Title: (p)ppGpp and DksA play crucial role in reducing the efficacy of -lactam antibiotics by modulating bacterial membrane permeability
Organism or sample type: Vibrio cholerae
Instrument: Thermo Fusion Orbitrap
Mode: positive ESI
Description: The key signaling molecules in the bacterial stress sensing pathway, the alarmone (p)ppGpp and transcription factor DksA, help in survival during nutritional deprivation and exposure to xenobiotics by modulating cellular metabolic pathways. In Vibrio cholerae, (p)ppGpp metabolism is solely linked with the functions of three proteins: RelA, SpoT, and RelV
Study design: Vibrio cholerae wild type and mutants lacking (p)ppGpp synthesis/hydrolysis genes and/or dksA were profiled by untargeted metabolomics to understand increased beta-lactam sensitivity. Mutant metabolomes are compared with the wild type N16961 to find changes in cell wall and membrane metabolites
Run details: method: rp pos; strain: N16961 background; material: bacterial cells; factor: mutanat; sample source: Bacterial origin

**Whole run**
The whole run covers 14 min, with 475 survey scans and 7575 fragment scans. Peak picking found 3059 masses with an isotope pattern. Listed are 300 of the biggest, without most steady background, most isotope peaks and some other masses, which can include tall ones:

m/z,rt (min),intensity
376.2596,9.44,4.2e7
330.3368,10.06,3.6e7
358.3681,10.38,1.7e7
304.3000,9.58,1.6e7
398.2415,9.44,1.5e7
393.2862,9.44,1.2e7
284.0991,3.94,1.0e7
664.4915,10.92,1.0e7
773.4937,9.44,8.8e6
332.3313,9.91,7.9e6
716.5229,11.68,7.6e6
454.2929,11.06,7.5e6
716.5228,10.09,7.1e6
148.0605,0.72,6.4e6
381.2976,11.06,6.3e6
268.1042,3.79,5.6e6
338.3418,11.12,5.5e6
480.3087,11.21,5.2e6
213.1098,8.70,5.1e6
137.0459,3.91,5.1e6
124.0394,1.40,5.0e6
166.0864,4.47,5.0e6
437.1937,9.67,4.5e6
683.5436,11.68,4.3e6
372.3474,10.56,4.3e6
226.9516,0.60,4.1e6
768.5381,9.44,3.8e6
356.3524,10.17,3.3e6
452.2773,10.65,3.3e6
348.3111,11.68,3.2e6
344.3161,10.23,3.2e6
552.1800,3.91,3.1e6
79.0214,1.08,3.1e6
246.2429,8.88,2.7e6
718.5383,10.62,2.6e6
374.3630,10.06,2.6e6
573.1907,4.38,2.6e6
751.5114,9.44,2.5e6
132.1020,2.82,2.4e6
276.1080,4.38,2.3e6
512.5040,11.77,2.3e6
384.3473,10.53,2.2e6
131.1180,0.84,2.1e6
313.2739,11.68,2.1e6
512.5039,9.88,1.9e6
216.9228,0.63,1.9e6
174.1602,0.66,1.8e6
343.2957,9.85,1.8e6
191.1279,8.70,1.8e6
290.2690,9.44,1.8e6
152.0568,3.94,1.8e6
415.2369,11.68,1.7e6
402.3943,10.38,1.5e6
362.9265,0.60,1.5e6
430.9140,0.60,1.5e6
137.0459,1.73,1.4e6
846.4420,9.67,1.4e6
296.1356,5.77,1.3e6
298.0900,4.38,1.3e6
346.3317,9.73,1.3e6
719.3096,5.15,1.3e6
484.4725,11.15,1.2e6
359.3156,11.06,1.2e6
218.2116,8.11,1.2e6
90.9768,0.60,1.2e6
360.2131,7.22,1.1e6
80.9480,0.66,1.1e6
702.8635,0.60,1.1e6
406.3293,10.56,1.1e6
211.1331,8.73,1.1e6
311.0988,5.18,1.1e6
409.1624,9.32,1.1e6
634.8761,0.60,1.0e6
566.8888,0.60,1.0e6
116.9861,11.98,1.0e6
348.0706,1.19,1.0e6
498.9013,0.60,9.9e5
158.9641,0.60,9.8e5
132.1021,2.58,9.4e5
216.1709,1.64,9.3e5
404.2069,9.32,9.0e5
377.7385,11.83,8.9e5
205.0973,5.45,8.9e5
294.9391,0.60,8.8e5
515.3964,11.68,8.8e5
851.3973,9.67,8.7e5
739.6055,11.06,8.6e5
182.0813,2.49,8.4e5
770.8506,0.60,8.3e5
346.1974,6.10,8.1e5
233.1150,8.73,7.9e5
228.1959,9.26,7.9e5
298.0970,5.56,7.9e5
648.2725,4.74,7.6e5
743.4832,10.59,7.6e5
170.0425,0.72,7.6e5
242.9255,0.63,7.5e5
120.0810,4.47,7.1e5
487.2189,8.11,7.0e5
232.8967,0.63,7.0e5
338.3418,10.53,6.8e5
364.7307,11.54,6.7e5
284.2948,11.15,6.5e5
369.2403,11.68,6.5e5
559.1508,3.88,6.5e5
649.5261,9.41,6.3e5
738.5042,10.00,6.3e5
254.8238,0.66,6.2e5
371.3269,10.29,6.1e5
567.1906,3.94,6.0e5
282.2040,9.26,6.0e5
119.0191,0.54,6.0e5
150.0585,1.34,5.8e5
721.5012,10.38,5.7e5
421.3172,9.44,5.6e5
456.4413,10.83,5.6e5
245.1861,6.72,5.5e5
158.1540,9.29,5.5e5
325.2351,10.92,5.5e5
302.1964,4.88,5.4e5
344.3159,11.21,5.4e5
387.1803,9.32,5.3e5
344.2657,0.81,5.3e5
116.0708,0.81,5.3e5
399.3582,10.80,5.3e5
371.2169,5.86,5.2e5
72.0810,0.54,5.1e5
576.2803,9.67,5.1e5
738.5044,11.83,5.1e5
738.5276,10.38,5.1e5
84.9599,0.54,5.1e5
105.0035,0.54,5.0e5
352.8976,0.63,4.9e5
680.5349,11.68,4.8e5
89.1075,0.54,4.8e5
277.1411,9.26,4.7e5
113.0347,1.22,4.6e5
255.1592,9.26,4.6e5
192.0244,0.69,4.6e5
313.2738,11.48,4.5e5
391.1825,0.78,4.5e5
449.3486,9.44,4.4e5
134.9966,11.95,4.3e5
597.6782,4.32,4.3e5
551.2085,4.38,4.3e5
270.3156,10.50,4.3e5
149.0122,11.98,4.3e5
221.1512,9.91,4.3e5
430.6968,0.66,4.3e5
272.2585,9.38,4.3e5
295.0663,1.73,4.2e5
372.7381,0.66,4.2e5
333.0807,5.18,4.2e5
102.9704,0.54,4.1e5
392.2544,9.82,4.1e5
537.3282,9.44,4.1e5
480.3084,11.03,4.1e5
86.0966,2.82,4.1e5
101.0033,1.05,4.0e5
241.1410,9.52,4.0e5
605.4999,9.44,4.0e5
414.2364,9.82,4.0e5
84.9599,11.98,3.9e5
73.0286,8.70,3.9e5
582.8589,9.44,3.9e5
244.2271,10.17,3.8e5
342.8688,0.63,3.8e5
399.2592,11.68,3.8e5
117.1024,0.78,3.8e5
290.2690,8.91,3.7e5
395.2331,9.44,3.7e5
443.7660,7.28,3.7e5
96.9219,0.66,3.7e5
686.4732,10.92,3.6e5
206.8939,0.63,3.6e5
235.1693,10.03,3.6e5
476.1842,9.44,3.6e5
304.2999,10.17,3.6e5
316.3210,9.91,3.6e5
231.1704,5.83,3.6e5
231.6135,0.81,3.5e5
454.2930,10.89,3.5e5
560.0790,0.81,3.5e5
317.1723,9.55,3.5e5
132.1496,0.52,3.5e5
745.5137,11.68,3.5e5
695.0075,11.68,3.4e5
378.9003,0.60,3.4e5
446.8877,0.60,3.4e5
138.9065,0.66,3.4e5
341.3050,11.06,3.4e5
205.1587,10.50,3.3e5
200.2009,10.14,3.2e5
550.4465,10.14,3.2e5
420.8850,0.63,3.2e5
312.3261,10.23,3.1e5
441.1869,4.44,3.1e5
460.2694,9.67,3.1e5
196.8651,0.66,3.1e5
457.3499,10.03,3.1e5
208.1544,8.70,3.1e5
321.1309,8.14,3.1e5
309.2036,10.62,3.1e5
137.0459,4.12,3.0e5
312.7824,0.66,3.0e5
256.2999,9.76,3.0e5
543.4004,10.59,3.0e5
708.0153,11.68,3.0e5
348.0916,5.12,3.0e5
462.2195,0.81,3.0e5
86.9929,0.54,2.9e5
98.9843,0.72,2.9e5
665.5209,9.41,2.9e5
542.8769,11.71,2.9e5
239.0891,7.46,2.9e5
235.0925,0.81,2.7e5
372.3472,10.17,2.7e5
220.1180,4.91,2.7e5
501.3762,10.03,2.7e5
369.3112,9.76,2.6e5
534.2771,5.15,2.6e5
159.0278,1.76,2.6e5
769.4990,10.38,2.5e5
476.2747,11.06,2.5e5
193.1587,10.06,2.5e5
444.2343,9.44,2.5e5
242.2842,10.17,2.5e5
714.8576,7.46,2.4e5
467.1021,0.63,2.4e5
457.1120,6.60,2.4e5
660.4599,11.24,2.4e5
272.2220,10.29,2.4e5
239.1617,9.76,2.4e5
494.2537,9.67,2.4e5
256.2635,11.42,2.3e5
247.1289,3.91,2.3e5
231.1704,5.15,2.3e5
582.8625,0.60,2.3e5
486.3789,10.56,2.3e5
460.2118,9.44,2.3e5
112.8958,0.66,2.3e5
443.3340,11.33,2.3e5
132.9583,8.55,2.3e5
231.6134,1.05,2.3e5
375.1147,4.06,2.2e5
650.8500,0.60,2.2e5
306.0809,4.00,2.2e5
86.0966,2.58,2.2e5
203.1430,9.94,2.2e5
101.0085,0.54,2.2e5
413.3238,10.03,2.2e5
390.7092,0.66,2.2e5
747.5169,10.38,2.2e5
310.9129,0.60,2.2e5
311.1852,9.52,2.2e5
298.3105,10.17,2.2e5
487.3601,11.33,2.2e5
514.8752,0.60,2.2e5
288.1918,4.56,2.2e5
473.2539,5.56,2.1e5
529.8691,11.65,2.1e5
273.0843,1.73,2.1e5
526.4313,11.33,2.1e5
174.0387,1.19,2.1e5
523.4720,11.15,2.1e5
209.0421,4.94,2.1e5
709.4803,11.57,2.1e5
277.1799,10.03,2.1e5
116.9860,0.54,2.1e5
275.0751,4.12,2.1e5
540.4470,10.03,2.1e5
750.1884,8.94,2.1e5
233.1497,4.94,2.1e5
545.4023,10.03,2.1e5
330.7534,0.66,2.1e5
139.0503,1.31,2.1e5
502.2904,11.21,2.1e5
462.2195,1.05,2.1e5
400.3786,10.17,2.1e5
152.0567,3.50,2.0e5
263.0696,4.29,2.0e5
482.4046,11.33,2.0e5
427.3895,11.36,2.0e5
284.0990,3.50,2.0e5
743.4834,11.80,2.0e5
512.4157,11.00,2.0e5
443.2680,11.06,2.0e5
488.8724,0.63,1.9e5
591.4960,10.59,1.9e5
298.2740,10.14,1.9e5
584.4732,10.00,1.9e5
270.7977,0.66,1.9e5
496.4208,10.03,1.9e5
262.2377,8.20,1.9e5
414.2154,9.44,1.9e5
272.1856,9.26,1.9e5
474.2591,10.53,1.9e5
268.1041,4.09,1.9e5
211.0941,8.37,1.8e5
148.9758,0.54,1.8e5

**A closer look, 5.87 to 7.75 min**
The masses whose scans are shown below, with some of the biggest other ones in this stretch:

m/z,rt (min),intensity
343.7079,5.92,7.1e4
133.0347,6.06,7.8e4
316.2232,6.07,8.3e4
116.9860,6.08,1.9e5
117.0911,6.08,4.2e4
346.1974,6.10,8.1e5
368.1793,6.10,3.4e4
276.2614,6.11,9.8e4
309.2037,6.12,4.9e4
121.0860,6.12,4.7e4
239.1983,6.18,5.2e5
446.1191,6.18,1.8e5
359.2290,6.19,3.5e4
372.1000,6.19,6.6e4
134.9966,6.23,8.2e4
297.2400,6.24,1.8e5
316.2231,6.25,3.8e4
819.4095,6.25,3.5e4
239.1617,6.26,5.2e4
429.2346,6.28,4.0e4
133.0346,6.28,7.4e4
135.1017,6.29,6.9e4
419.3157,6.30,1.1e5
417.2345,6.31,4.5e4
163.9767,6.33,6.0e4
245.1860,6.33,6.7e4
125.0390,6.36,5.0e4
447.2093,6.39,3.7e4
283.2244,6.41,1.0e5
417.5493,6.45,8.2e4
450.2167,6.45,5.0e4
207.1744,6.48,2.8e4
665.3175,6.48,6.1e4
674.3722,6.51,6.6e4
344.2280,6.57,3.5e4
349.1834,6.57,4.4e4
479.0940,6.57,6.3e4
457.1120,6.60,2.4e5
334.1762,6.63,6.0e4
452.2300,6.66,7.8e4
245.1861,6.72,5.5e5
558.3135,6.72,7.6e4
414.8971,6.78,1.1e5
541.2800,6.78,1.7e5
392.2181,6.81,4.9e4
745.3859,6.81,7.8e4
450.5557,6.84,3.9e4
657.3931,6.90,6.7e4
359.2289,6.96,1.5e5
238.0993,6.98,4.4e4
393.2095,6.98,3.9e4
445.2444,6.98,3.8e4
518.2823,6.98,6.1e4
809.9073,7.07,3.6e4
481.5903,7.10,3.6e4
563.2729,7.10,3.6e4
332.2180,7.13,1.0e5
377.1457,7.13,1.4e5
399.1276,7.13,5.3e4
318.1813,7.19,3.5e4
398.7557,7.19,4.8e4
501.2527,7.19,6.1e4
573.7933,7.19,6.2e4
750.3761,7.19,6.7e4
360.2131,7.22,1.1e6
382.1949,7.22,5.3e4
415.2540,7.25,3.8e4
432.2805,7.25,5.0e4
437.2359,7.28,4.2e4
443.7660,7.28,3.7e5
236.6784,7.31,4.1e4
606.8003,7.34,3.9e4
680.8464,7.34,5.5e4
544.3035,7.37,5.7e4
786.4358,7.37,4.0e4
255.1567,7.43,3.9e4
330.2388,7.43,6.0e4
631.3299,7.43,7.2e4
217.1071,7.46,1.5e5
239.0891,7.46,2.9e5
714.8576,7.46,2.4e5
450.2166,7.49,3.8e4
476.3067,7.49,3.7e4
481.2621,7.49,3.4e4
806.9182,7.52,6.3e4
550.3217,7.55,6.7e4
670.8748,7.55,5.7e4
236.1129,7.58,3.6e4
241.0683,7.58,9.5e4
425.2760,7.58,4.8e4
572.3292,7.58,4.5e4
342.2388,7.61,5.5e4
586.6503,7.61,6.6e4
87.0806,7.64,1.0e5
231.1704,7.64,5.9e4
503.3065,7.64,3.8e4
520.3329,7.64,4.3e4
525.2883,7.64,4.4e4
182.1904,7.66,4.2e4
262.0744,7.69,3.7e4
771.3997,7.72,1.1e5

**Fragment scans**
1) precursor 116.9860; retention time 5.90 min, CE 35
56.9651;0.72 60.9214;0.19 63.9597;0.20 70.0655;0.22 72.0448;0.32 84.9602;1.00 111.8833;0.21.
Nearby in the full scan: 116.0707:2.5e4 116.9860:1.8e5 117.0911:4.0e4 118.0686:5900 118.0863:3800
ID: Likely inorganic or metal-containing ion.

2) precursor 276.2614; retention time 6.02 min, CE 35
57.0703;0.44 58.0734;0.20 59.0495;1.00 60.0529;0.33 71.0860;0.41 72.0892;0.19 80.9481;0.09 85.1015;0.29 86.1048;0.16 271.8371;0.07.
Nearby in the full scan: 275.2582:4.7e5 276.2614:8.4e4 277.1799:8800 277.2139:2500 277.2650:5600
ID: C16H35O3+; most likely C16H34O3 as [M+H]+. No structure assigned. What was isolated is the M+1 isotope of that ion.

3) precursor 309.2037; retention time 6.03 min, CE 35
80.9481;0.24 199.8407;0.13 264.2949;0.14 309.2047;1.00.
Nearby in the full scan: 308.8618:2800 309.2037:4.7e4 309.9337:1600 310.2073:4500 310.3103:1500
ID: The ion is C16H30NaO4+. Another ion of the same compound would help confirm this.

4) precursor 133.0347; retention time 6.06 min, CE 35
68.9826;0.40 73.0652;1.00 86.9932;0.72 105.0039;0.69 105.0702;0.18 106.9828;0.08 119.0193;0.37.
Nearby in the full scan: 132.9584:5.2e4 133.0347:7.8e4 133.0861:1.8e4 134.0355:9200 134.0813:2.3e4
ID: Reads as magnesium adduct ion (MgC3H9O4+).

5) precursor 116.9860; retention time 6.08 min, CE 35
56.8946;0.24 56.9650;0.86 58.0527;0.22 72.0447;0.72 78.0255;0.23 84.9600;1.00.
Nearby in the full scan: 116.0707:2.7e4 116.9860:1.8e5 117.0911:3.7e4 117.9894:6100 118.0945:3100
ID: Likely inorganic or metal-containing ion. This scan alone may not settle the call.

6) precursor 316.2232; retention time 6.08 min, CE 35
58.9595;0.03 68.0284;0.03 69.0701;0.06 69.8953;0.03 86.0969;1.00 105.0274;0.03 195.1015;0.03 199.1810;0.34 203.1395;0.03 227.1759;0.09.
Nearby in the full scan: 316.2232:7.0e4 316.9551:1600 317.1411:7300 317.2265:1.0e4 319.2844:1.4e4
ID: C15H30N3O4+; most likely C15H29N3O4 as [M+H]+. No structure assigned. Class: Polypeptides.
Candidates for C15H29N3O4 [M+H]+, with the chance of each:
Ile-Ile-Ala, CCC(C)C(N)C(=O)NC(C(=O)NC(C)C(=O)O)C(C)CC 0.09
Leu-Leu-Ala, CC(C)CC(N)C(=O)NC(CC(C)C)C(=O)NC(C)C(=O)O 0.06
Ile-Leu-Ala, CCC(C)C(N)C(=O)NC(CC(C)C)C(=O)NC(C)C(=O)O 0.06
Leu-Ile-Ala, CCC(C)C(NC(=O)C(N)CC(C)C)C(=O)NC(C)C(=O)O 0.05
other 0.74
Annotated peaks:
69.0701 C5H9+
86.0969 C5H12N+
199.1810 C11H23N2O+
227.1759 C12H23N2O2+

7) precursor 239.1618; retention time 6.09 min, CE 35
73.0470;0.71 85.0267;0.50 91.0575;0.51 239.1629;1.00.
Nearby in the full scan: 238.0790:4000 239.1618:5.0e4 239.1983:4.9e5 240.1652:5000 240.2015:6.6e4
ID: Likely siloxane background ion. This scan alone may not settle the call. The spectrum may be mixed.

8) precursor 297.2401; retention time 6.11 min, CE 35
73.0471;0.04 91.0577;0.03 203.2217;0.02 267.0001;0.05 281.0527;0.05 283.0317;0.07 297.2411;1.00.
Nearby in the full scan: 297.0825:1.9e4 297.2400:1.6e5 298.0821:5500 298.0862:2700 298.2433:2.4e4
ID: The ion is C16H34NaO3+. Another ion of the same compound would help confirm this.

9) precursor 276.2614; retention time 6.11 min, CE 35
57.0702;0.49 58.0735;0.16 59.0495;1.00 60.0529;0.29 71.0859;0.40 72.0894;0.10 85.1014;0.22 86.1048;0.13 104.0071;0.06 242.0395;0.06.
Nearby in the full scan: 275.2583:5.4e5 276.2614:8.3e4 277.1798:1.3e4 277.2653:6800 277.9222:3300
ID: C16H35O3+; most likely C16H34O3 as [M+H]+. No structure assigned. What was isolated is the M+1 isotope of that ion.

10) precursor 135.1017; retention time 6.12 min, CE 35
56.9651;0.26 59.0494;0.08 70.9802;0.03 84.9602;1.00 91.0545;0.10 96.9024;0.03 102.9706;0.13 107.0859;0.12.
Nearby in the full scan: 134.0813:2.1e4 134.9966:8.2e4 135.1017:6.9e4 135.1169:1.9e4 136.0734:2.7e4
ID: Ion formula probably C6H15O3+. Some main peaks are unassigned, so the spectrum may be mixed. The spectrum may be mixed.

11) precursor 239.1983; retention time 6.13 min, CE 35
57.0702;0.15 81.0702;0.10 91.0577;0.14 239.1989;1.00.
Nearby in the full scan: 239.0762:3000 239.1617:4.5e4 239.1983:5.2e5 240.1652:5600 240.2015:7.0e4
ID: Ion formula probably C13H28NaO2+.
Candidates for C13H28O2 [M+Na]+, with the chance of each:
Acetaldehyde hexyl isoamyl acetal, CCCCCCOC(C)OCCC(C)C 0.33
other 0.67
Annotated peaks:
57.0702 C4H9+
81.0702 C6H9+
239.1989 precursor

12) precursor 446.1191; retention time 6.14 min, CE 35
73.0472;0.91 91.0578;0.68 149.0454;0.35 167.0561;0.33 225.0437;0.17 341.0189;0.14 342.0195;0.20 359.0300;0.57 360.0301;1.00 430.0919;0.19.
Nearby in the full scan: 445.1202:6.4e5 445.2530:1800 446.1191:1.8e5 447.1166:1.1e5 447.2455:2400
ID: Likely siloxane background ion.

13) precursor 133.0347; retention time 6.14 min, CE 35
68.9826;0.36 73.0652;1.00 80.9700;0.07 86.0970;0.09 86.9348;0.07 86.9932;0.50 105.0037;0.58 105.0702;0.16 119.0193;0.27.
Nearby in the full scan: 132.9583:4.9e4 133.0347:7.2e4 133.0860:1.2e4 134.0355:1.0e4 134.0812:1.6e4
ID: Reads as magnesium adduct ion (MgC3H9O4+).

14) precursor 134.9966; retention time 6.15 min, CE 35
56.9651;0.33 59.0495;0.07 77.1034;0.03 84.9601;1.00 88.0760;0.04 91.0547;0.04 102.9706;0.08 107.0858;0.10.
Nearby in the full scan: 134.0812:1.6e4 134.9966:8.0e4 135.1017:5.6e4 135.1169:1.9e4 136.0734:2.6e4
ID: Reads as calcium adduct ion (CaC2H7O4+). The spectrum may be mixed.

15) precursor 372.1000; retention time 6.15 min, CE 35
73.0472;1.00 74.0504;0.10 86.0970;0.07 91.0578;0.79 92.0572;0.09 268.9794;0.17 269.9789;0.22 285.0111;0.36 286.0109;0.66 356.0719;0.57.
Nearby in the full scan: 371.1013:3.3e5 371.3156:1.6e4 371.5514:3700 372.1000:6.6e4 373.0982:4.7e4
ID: Low-mass fragments fit 86.0970 C5H12N+.

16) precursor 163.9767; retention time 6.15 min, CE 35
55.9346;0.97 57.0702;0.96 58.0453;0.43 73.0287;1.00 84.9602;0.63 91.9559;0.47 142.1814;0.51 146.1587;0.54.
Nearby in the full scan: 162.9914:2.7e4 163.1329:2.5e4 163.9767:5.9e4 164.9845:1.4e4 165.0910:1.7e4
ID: Reads as iron adduct ion (FeC3H8O4+).

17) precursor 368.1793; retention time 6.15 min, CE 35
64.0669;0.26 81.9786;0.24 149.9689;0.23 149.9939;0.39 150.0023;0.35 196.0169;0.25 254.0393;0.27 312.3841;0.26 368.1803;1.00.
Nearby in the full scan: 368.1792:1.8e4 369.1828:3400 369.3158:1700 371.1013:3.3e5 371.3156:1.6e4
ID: C15H27N3NaO6+; most likely C15H27N3O6 as [M+Na]+. No structure assigned. Class: Carboxylic acids and derivatives. Another ion of the same compound would help confirm this.
Annotated peaks:
150.0023 CH5NNaO6+
254.0393 C7H9N3NaO6+
368.1803 precursor

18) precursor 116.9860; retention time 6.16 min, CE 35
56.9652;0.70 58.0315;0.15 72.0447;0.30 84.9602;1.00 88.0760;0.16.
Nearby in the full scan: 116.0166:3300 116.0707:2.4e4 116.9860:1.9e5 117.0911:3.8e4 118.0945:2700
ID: Likely inorganic or metal-containing ion.

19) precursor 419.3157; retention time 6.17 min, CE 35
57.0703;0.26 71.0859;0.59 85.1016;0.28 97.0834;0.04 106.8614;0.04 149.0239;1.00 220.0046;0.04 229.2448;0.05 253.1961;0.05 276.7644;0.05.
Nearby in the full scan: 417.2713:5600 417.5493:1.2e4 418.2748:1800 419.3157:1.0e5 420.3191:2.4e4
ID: Ranked ion formulas (unconfirmed): C26H43O4+ 0.86. Top candidate: [M+H]+ of C26H42O4. If C26H43O4+: fragments: 149.0239 C8H5O3+, 85.1016 C6H13+, 71.0859 C5H11+, 57.0703 C4H9+.

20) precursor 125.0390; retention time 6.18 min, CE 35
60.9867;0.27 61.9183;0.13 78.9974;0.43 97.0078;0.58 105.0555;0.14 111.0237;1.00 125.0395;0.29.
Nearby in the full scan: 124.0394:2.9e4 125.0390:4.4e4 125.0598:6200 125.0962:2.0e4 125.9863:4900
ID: Reads as aluminium adduct ion (AlC2H10O4+).

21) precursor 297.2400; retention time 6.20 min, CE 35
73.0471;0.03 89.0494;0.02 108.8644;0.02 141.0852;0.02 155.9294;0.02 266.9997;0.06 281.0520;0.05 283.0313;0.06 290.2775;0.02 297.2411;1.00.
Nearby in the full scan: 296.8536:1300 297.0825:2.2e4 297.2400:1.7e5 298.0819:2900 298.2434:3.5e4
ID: The ion is C16H34NaO3+. Another ion of the same compound would help confirm this.

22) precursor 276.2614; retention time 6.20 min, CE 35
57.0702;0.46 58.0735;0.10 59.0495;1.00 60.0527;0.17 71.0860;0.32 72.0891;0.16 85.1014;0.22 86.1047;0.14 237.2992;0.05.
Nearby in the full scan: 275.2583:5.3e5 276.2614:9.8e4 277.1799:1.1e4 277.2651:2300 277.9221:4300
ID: C16H35O3+; most likely C16H34O3 as [M+H]+. No structure assigned. What was isolated is the M+1 isotope of that ion.

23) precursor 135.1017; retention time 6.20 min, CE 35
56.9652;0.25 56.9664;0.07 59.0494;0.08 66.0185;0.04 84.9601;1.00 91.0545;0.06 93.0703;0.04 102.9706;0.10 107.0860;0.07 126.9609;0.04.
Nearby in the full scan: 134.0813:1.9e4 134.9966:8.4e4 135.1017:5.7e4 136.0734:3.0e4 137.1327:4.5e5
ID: Ion formula probably C6H15O3+. Some main peaks are unassigned, so the spectrum may be mixed. The spectrum may be mixed.

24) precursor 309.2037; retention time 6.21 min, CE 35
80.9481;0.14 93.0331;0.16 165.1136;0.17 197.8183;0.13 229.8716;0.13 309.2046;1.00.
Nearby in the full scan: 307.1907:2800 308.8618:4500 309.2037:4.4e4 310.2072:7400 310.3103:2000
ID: The ion is C16H30NaO4+. Another ion of the same compound would help confirm this.

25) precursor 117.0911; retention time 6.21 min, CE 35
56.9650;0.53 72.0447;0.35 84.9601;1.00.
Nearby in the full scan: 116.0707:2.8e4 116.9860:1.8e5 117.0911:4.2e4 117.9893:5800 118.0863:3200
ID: C6H13O2+; most likely C6H12O2 as [M+H]+. No structure assigned. Some main peaks are unassigned, so the spectrum may be mixed. The spectrum may be mixed.

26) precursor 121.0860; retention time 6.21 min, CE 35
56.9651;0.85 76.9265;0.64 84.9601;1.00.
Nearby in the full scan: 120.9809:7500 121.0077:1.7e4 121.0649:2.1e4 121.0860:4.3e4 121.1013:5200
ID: C5H13O3+; most likely C5H12O3 as [M+H]+. No structure assigned. Some main peaks are unassigned, so the spectrum may be mixed. The spectrum may be mixed.

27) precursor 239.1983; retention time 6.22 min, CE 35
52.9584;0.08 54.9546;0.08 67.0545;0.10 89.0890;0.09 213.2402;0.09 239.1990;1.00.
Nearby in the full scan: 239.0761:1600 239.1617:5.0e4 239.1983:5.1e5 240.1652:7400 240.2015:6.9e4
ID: Ion formula probably C13H28NaO2+. Another ion of the same compound would help confirm this.

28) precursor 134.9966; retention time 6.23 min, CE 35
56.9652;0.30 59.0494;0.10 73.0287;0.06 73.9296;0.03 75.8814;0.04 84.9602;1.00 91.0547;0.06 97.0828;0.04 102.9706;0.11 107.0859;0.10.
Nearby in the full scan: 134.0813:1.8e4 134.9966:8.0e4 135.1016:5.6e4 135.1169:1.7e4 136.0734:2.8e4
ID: Reads as calcium adduct ion (CaC2H7O4+). The spectrum may be mixed.

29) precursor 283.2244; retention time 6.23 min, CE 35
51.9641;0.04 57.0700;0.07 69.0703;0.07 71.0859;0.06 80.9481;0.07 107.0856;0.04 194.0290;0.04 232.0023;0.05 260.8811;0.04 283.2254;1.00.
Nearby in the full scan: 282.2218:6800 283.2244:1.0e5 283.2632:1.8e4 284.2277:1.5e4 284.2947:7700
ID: The ion is C15H32NaO3+. Another ion of the same compound would help confirm this.

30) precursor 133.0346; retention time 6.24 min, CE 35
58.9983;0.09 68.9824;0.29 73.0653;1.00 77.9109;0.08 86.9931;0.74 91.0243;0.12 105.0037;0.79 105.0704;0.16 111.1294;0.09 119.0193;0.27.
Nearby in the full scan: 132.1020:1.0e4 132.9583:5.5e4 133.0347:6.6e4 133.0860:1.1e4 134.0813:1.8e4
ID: Reads as magnesium adduct ion (MgC3H9O4+). The spectrum may be mixed.

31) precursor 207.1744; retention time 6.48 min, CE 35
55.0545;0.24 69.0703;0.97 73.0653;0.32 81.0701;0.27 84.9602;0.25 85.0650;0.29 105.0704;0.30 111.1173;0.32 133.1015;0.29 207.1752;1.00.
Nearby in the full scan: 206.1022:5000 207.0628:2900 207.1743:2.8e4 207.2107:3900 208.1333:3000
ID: The ion is C14H23O+.
Annotated peaks:
55.0545 C4H7+
69.0703 C5H9+
73.0653 C4H9O+
81.0701 C6H9+
85.0650 C5H9O+
105.0704 C8H9+
111.1173 C8H15+
133.1015 C10H13+
207.1752 precursor

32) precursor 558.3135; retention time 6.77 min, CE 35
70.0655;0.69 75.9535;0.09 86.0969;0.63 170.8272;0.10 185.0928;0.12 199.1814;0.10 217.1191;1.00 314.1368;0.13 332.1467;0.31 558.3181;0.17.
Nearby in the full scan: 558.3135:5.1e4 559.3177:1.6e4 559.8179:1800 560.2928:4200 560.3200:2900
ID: C25H44N5O9+; most likely C25H43N5O9 as [M+H]+. No structure assigned. Class: Polypeptides.
Annotated peaks:
70.0655 C4H8N+
86.0969 C5H12N+
185.0928 C8H13N2O3+
199.1814 C11H23N2O+
217.1191 C9H17N2O4+
314.1368 C13H20N3O6+
332.1467 C13H22N3O7+
558.3181 precursor

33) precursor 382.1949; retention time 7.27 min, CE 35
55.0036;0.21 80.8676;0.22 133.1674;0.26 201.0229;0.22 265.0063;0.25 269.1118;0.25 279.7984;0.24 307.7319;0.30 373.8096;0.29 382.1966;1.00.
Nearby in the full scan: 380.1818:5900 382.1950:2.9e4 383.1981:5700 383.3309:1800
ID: The ion is C16H29N3NaO6+. Another ion of the same compound would help confirm this.

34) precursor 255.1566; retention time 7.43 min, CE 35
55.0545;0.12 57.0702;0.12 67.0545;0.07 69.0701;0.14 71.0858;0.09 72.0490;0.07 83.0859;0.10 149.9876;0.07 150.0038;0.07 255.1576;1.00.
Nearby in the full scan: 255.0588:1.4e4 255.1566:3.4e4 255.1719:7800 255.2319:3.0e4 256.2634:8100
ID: Ion formula probably C12H24NaO4+. Another ion of the same compound would help confirm this. The spectrum may be mixed.
Annotated peaks:
55.0545 C4H7+
57.0702 C4H9+
67.0545 C5H7+
69.0701 C5H9+
71.0858 C5H11+
83.0859 C6H11+
255.1576 precursor

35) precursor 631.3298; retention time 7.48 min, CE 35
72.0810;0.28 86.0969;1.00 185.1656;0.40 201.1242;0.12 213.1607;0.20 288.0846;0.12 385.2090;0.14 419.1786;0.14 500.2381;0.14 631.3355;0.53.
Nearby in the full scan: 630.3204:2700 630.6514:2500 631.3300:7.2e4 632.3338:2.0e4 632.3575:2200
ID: C27H47N6O11+; most likely C27H46N6O11 as [M+H]+. No structure assigned. Class: Carboxylic acids and derivatives.
Annotated peaks:
72.0810 C4H10N+
86.0969 C5H12N+
185.1656 C10H21N2O+
201.1242 C9H17N2O3+
213.1607 C11H21N2O2+
288.0846 C10H14N3O7+
419.1786 C16H27N4O9+
500.2381 C21H34N5O9+
631.3355 precursor

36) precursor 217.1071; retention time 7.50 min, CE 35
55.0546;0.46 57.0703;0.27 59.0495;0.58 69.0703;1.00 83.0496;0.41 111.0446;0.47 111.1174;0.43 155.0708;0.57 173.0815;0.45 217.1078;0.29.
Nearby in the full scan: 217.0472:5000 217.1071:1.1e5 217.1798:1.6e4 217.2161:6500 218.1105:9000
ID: The ion is C10H17O5+.
Annotated peaks:
55.0546 C4H7+
57.0703 C4H9+
59.0495 C3H7O+
69.0703 C5H9+
83.0496 C5H7O+
111.0446 C6H7O2+
111.1174 C8H15+
155.0708 C8H11O3+
173.0815 C8H13O4+
217.1078 precursor

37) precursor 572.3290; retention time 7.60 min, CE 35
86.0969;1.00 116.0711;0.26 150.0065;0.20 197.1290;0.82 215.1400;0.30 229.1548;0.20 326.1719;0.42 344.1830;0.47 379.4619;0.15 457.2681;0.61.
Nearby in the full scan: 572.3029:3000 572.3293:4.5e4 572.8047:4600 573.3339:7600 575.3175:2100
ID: C26H46N5O9+; most likely C26H45N5O9 as [M+H]+. No structure assigned. Class: Polypeptides.
Annotated peaks:
86.0969 C5H12N+
116.0711 C5H10NO2+
197.1290 C10H17N2O2+
215.1400 C10H19N2O3+
326.1719 C15H24N3O5+
344.1830 C15H26N3O6+
457.2681 C21H37N4O7+

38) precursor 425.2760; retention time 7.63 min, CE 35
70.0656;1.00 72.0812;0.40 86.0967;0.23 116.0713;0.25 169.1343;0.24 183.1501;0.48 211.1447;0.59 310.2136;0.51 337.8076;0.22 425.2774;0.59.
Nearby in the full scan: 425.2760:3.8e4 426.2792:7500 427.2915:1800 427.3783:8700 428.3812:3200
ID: C21H37N4O5+; most likely C21H36N4O5 as [M+H]+. No structure assigned.
Candidates for C21H36N4O5 [M+H]+, with the chance of each:
CC(C)CC(N)C(=O)N1CCCC1C(=O)NC(C(=O)N1CCCC1C(=O)O)C(C)C (in silico) 0.11
CCC(C)C(N)C(=O)N1CCCC1C(=O)NC(C(=O)N1CCCC1C(=O)O)C(C)C (in silico) 0.03
other 0.86
Annotated peaks:
70.0656 C4H8N+
72.0812 C4H10N+
86.0967 C5H12N+
116.0713 C5H10NO2+
169.1343 C9H17N2O+
183.1501 C10H19N2O+
211.1447 C11H19N2O2+
310.2136 C16H28N3O3+
425.2774 precursor

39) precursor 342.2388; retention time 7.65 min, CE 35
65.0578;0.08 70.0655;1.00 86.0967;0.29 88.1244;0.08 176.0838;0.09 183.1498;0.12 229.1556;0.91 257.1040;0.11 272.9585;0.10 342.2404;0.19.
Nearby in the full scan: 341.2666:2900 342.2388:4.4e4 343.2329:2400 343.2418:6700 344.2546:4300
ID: [M+H]+ of C17H31N3O4; a weak lead is diprotin A, CCC(C)C(N)C(=O)N1CCCC1C(=O)NC(C(=O)O)C(C)CC or something close to it. Class: Carboxylic acids and derivatives.
Annotated peaks:
70.0655 C4H8N+
86.0967 C5H12N+
183.1498 C10H19N2O+
229.1556 C11H21N2O3+
342.2404 precursor

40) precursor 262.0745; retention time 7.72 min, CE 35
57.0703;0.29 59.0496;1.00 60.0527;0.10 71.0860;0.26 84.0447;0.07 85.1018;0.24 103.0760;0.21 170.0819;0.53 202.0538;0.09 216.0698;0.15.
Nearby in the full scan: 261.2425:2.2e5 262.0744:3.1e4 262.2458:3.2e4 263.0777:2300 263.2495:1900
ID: The ion is C10H16NO5S+. Class: Carboxylic acids and derivatives.
Annotated peaks:
57.0703 C4H9+
59.0496 C3H7O+
71.0860 C5H11+
84.0447 C4H6NO+
85.1018 C6H13+
103.0760 C5H11O2+
170.0819 C8H12NO3+
202.0538 C8H12NO3S+
216.0698 C9H14NO3S+

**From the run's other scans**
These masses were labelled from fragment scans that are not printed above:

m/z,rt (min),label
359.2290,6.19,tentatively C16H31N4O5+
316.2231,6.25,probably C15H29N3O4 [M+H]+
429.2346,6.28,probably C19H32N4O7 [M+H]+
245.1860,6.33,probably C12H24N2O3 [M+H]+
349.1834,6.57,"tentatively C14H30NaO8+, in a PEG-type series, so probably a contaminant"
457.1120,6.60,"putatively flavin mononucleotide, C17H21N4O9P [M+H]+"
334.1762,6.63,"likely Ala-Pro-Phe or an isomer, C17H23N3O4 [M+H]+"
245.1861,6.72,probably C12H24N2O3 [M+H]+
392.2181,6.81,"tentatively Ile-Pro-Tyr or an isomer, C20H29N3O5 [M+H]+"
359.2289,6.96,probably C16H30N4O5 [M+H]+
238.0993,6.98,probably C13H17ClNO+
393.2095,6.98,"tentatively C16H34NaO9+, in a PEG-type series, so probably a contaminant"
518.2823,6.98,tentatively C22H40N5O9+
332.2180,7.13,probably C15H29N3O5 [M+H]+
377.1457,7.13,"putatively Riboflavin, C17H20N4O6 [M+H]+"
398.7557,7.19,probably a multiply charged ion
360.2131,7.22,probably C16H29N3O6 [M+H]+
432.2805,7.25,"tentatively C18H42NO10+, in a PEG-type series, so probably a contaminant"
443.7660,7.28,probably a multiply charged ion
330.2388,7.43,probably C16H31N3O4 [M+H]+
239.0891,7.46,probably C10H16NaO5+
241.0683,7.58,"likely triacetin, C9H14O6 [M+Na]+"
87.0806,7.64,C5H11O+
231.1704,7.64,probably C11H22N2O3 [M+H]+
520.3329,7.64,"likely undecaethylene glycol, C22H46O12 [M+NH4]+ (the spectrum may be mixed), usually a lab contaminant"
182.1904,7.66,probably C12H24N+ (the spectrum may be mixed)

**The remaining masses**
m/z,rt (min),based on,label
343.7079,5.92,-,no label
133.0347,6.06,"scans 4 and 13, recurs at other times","probably a magnesium adduct ion (perhaps background, or a peak's tail)"
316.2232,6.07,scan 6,probably C15H29N3O4 [M+H]+
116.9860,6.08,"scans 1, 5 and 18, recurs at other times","probably an inorganic or metal-containing ion (perhaps background, or a peak's tail)"
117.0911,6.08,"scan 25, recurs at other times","probably C6H12O2 [M+H]+ (the spectrum may be mixed) (perhaps background, or a peak's tail)"
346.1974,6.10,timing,probably [M+H]+ of the molecule that gives 368.1793 (C15H27N3O6)
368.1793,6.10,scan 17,probably C15H27N3O6 [M+Na]+
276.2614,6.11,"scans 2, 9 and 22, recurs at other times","perhaps an isotope peak of C16H35O3+ (perhaps background, or a peak's tail)"
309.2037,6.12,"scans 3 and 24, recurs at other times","probably C16H30NaO4+ (perhaps background, or a peak's tail)"
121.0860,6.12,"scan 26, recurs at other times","probably C5H12O3 [M+H]+ (the spectrum may be mixed) (perhaps background, or a peak's tail)"
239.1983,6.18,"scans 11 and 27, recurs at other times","tentatively C13H28NaO2+ (perhaps background, or a peak's tail)"
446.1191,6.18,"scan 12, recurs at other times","probably a siloxane background ion (perhaps background, or a peak's tail)"
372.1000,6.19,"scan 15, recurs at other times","no label (perhaps background, or a peak's tail)"
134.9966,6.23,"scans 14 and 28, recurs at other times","probably a calcium adduct ion (perhaps background, or a peak's tail)"
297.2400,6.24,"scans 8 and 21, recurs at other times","probably C16H34NaO3+ (perhaps background, or a peak's tail)"
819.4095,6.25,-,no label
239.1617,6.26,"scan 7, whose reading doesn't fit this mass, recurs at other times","no label (perhaps background, or a peak's tail)"
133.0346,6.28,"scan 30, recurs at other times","probably a magnesium adduct ion (perhaps background, or a peak's tail)"
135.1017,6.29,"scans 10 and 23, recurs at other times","tentatively C6H15O3+ (the spectrum may be mixed) (perhaps background, or a peak's tail)"
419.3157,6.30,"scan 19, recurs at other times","no label (perhaps background, or a peak's tail)"
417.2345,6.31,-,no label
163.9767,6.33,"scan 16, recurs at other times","probably an iron adduct ion (perhaps background, or a peak's tail)"
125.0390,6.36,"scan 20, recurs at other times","probably an aluminium adduct ion (perhaps background, or a peak's tail)"
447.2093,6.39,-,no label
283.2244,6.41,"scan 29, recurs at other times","probably C15H32NaO3+ (perhaps background, or a peak's tail)"
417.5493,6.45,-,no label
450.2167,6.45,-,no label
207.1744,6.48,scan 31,C14H23O+
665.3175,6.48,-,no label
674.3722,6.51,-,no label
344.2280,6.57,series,"likely a PEG-type polymer or detergent, in a series with steps of C2H4O"
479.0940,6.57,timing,probably [M+Na]+ of the molecule that gives 457.1120 (putatively flavin mononucleotide)
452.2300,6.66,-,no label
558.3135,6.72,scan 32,probably C25H43N5O9 [M+H]+
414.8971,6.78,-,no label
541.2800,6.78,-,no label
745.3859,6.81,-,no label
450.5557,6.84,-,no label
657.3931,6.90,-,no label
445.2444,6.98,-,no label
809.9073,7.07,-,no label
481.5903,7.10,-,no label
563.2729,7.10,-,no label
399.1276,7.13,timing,probably [M+Na]+ of the molecule that gives 377.1457 (putatively Riboflavin)
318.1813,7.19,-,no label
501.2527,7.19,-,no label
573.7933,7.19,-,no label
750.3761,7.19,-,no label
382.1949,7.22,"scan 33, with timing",probably [M+Na]+ of the molecule that gives 360.2131 (C16H29N3O6)
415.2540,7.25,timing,"probably [M+H]+ of the molecule that gives 432.2805 (tentatively C18H38O10), in a PEG-type series, so probably a contaminant"
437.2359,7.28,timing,"probably [M+Na]+ of the molecule that gives 432.2805 (tentatively C18H38O10), in a PEG-type series, so probably a contaminant"
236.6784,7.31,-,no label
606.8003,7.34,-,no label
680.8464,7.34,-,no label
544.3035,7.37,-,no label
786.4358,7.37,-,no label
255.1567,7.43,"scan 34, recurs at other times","tentatively C12H24NaO4+ (the spectrum may be mixed) (perhaps background, or a peak's tail)"
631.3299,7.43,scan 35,probably C27H46N6O11 [M+H]+
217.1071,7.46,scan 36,C10H17O5+
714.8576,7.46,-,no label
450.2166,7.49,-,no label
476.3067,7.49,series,"likely a PEG-type polymer or detergent, in a series with steps of C2H4O"
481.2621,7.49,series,"likely a PEG-type polymer or detergent, in a series with steps of C2H4O"
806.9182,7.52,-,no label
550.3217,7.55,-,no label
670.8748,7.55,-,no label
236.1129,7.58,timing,probably [M+NH4]+ of the molecule that gives 241.0683 (likely triacetin)
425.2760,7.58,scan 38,probably C21H36N4O5 [M+H]+
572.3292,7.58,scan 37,probably C26H45N5O9 [M+H]+
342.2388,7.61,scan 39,"tentatively diprotin A or an isomer, C17H31N3O4 [M+H]+"
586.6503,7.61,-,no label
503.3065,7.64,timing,"probably [M+H]+ of the molecule that gives 520.3329 (likely undecaethylene glycol), usually a lab contaminant"
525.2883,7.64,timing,"probably [M+Na]+ of the molecule that gives 520.3329 (likely undecaethylene glycol), usually a lab contaminant"
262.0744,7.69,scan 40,C10H16NO5S+
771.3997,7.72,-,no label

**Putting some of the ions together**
- At 6.10 min, 2 masses probably come from one molecule, C15H27N3O6: 368.1793 [M+Na]+ and 346.1974 [M+H]+.
- At 6.60 min, 2 masses probably come from one molecule, putatively flavin mononucleotide (C17H21N4O9P): 457.1120 [M+H]+ and 479.0940 [M+Na]+.
- At 7.13 min, 2 masses probably come from one molecule, putatively Riboflavin (C17H20N4O6): 377.1457 [M+H]+ and 399.1276 [M+Na]+.
- At 7.22 min, 2 masses probably come from one molecule, C16H29N3O6: 360.2131 [M+H]+ and 382.1949 [M+Na]+.
- At 7.25 min, 3 masses probably come from one molecule, C18H38O10, in a PEG-type series, so probably a contaminant: 432.2805 [M+NH4]+, 415.2540 [M+H]+ and 437.2359 [M+Na]+.
- At 7.58 min, 2 masses probably come from one molecule, likely triacetin (C9H14O6): 241.0683 [M+Na]+ and 236.1129 [M+NH4]+.
- At 7.64 min, 3 masses probably come from one molecule, likely undecaethylene glycol (C22H46O12), usually a lab contaminant: 520.3329 [M+NH4]+, 503.3065 [M+H]+ and 525.2883 [M+Na]+.